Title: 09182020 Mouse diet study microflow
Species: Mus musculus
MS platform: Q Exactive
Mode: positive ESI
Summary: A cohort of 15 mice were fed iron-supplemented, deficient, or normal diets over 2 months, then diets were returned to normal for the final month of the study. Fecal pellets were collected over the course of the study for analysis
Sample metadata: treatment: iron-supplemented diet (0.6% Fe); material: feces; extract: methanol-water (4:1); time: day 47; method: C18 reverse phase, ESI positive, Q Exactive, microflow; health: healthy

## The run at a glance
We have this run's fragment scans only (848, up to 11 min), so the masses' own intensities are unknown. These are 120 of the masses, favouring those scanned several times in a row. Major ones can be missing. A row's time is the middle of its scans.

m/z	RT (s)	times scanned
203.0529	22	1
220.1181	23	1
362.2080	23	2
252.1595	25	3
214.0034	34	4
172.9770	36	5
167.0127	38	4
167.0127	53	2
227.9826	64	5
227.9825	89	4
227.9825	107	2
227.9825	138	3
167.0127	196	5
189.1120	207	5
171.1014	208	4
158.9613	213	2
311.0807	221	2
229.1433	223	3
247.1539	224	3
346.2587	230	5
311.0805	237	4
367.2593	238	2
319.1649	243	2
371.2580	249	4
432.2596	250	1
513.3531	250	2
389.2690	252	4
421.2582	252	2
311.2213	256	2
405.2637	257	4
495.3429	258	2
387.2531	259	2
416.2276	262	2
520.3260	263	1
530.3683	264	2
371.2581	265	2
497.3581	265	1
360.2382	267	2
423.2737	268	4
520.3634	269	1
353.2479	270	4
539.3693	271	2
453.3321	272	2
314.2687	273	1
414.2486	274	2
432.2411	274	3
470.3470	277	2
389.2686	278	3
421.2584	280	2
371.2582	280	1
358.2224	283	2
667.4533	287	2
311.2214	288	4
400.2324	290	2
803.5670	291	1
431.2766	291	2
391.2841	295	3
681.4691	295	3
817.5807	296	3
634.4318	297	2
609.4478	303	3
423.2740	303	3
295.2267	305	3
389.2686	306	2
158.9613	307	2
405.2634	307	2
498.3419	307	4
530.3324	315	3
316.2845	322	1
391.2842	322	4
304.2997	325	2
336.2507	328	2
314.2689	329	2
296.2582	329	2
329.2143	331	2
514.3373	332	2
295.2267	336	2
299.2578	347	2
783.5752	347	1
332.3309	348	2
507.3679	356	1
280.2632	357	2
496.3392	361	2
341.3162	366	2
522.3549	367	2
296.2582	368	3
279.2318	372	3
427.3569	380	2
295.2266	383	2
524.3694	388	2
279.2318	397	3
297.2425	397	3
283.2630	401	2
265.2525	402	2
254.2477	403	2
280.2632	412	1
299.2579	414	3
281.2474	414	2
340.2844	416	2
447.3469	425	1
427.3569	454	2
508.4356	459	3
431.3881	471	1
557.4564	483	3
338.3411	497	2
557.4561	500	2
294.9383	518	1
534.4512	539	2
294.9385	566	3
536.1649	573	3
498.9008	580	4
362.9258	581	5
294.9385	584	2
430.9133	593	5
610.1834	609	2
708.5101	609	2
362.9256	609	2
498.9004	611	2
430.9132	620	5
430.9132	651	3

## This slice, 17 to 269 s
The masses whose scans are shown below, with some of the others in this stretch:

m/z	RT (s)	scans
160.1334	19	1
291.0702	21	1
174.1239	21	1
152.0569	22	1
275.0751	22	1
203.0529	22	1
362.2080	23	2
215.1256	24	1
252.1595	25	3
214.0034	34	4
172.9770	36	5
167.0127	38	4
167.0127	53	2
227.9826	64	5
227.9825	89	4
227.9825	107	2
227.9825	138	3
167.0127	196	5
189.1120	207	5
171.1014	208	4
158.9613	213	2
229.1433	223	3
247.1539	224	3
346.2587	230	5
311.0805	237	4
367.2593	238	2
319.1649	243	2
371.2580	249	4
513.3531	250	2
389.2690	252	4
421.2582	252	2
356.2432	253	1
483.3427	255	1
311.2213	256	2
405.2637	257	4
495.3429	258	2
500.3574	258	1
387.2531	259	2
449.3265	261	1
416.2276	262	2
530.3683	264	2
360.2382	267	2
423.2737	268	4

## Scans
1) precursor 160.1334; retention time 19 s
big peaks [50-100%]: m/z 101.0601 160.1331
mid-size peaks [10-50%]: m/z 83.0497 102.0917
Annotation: Neutral losses: C3H9N to 101.0601. Ion C8H18NO2+, likely [M]+ of C8H18NO2; structure open. Confidence 0.71.
Candidates for C8H18NO2 [M]+, with the chance of each: (2-hydroxy-4-oxopentyl)-trimethylazanium, CC(=O)CC(O)C[N+](C)(C)C, p=0.46 | none of these, p=0.54

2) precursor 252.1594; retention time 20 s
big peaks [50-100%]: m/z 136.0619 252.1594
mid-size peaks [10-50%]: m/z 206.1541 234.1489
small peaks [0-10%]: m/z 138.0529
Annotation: Neutral losses: H2O to 234.1489, CH2O2 to 206.1541. Fragment formulas: 234.1489 C14H20NO2+, 206.1541 C13H20NO+. Ion C14H22NO3+, likely [M+H]+ of C14H21NO3; structure open. Confidence 0.74.

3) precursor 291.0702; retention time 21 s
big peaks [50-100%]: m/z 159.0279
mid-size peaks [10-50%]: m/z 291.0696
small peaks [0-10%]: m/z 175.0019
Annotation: Neutral losses: C5H8O4 to 159.0279. [M+Na]+ of C10H12N4O5, probably Inosine, O=c1nc[nH]c2c1ncn2C1OC(CO)C(O)C1O. Confidence 0.81.
Candidates for C10H12N4O5 [M+Na]+, with the chance of each: Inosine, O=c1nc[nH]c2c1ncn2C1OC(CO)C(O)C1O, p=0.81 | none of these, p=0.19

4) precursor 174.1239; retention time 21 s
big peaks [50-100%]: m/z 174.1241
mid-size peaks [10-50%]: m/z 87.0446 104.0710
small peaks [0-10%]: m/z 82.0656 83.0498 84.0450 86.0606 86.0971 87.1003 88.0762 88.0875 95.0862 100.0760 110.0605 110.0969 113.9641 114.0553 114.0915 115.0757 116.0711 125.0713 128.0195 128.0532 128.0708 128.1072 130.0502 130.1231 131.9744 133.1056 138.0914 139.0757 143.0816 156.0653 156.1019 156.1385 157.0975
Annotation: Neutral losses: CH5N to 143.0816. Assigned ions: 128.0708 C6H10NO2+, 114.0553 C5H8NO2+, 104.0710 C4H10NO2+, 87.0446 C4H7O2+. Best ion formula, uncertain: C7H16N3O2+. Confidence 0.69.
Candidates for C7H15N3O2 [M+H]+, with the chance of each: CN=C(NC)NCCCC(=O)O (in silico), p=0.17 | none of these, p=0.83

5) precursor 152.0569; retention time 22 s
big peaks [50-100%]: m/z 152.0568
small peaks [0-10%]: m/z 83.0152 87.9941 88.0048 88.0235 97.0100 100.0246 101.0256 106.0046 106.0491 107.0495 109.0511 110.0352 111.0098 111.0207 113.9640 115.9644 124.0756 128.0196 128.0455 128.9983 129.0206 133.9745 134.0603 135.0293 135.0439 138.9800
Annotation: Neutral losses: HNCO to 109.0511. Assigned ions: 110.0352 C4H4N3O+, 106.0046 C4N3O+. Best ion formula, uncertain: C5H6N5O+.

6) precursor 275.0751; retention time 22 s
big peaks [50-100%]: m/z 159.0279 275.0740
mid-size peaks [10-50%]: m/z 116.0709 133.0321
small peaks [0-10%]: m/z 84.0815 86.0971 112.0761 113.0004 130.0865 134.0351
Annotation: Small ions: 116.0709 C5H10NO2+, 112.0761 C6H10NO+, 84.0815 C5H10N+.

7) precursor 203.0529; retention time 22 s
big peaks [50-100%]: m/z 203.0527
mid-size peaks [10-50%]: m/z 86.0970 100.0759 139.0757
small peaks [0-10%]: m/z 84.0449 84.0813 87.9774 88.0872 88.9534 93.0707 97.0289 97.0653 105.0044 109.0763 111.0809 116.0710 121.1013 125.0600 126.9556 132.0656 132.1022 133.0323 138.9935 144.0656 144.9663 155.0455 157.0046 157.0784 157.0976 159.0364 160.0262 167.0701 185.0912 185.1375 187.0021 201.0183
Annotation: Small ions: 155.0455 C6H7N2O3+, 84.0449 C4H6NO+. Possible markers: 84.0449 (glutamate or glutamine fragment).

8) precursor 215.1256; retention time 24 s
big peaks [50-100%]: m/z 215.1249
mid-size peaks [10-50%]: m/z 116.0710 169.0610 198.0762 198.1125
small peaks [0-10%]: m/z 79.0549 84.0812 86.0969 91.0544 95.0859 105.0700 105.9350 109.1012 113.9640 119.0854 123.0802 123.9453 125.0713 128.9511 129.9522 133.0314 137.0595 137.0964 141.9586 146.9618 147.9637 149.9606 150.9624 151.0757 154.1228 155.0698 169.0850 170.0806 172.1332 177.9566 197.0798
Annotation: Small ions: 86.0969 C5H12N+, 84.0812 C5H10N+.

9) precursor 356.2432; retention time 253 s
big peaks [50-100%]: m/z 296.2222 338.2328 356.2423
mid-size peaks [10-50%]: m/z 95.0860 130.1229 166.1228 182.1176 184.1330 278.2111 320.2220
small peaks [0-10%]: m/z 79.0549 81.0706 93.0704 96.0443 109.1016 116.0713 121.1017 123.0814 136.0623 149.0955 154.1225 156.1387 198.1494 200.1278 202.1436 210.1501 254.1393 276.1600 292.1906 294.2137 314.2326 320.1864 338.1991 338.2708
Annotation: Assigned product ions: 338.2328 C19H32NO4+, 296.2222 C17H30NO3+. Ion formula C19H34NO5+; adduct and structure open. Confidence 0.99.

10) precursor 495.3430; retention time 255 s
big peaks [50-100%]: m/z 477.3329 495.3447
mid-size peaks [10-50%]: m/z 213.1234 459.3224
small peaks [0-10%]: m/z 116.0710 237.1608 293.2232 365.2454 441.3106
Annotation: Best ion formula, uncertain: C27H47N2O6+. Another ion of the same compound would help confirm this. Confidence 0.58.

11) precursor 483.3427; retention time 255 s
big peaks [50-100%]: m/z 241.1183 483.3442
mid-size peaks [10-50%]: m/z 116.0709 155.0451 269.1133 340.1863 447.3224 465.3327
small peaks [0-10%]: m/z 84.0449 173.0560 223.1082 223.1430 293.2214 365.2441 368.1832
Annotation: Fragment formulas: 465.3327 C26H45N2O5+, 269.1133 C12H17N2O5+, 241.1183 C11H17N2O4+, 116.0709 C5H10NO2+. Ion formula C26H47N2O6+; adduct and structure open. Confidence 0.94.
Candidates for C26H46N2O6 [M+H]+, with the chance of each: COC(C(=O)NC1CCCCN(CCC2CCCCC2)C1=O)C(O)C(O)C(O)C=CC(C)(C)C (in silico), p=0.11 | none of these, p=0.89

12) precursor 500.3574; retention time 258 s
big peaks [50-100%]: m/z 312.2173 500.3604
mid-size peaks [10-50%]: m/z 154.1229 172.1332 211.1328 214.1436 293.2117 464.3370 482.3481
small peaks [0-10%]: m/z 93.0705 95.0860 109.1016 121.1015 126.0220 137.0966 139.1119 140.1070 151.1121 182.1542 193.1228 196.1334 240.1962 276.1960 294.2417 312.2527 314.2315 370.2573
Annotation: Peaks explained: 464.3370 C27H46NO5+, 312.2173 C17H30NO4+, 293.2117 C18H29O3+. Best ion formula, uncertain: C27H50NO7+. Confidence 0.89.

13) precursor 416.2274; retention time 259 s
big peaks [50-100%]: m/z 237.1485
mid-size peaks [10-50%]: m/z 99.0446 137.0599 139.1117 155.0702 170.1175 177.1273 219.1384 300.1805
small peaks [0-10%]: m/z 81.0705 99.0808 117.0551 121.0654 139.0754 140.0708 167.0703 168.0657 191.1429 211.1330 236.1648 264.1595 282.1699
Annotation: Assigned ions: 300.1805 C15H26NO5+, 237.1485 C14H21O3+, 99.0446 C5H7O2+. Best ion formula, uncertain: C20H34NO8+. Confidence 0.69.

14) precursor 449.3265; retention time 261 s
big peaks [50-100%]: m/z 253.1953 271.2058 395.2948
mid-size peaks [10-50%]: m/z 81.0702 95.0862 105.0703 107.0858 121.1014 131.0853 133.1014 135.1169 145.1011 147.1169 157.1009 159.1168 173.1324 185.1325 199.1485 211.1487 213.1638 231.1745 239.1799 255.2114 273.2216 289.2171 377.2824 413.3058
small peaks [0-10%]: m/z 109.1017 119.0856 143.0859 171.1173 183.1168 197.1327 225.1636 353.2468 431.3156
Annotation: Peaks explained: 413.3058 C27H41O3+, 395.2948 C27H39O2+, 271.2058 C19H27O+, 255.2114 C19H27+. Level 3: related to the [M+H-H2O]+ ion of 2b-Hydroxycholate, CC(CCC(=O)O)C1CCC2C3C(O)CC4CC(O)C(O)CC4(C)C3CC(O)C12C, with +C3H6 (+42.0470 Da). That gives C27H45O5+. The formula is firmer than the structure.

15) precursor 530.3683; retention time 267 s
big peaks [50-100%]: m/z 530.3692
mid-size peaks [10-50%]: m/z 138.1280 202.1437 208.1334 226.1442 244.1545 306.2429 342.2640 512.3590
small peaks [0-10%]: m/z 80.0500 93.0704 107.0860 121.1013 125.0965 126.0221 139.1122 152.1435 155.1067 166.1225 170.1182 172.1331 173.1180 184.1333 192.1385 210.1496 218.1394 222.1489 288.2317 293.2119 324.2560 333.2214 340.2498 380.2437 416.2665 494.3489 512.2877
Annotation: Assigned product ions: 512.3590 C28H50NO7+, 244.1545 C12H22NO4+, 226.1442 C12H20NO3+. Best ion formula, uncertain: C28H52NO8+. Confidence 0.87.

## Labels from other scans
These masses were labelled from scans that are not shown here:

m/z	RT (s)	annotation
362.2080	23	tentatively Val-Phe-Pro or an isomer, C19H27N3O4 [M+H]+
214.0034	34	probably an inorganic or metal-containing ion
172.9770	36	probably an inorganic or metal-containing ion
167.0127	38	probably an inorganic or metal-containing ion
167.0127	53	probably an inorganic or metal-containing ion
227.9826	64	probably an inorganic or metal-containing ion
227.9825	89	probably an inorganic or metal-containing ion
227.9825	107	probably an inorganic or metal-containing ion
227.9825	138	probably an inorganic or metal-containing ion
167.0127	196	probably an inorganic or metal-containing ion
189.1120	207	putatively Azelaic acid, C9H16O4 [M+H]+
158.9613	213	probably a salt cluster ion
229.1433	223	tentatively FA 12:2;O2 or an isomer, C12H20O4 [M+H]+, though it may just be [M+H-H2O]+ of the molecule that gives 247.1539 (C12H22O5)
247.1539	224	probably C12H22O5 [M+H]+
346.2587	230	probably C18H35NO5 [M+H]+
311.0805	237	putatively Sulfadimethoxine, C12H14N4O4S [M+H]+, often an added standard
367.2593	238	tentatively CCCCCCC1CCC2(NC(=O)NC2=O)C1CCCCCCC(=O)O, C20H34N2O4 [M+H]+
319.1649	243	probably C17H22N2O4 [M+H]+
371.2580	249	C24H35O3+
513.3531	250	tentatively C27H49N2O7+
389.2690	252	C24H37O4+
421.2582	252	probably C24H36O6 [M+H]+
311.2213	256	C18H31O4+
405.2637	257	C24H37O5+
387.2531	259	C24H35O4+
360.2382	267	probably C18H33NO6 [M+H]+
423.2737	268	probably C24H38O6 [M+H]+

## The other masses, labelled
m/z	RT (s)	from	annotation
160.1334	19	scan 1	probably C8H18NO2 [M]+
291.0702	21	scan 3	likely Inosine, C10H12N4O5 [M+Na]+
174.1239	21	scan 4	tentatively C7H16N3O2+
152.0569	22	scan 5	tentatively C5H6N5O+
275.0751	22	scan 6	not assigned
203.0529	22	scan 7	not assigned
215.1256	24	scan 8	not assigned
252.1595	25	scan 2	probably C14H21NO3 [M+H]+
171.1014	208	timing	probably [M+H-H2O]+ of the molecule that gives 189.1120 (putatively Azelaic acid)
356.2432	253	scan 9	C19H34NO5+
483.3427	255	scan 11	C26H47N2O6+
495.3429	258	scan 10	tentatively C27H47N2O6+
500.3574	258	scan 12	tentatively C27H50NO7+
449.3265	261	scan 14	C27H45O5+
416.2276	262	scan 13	tentatively C20H34NO8+
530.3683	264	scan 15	tentatively C28H52NO8+

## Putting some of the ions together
- At 207 s, 2 masses probably come from one molecule, putatively Azelaic acid (C9H16O4): 189.1120 [M+H]+ and 171.1014 [M+H-H2O]+.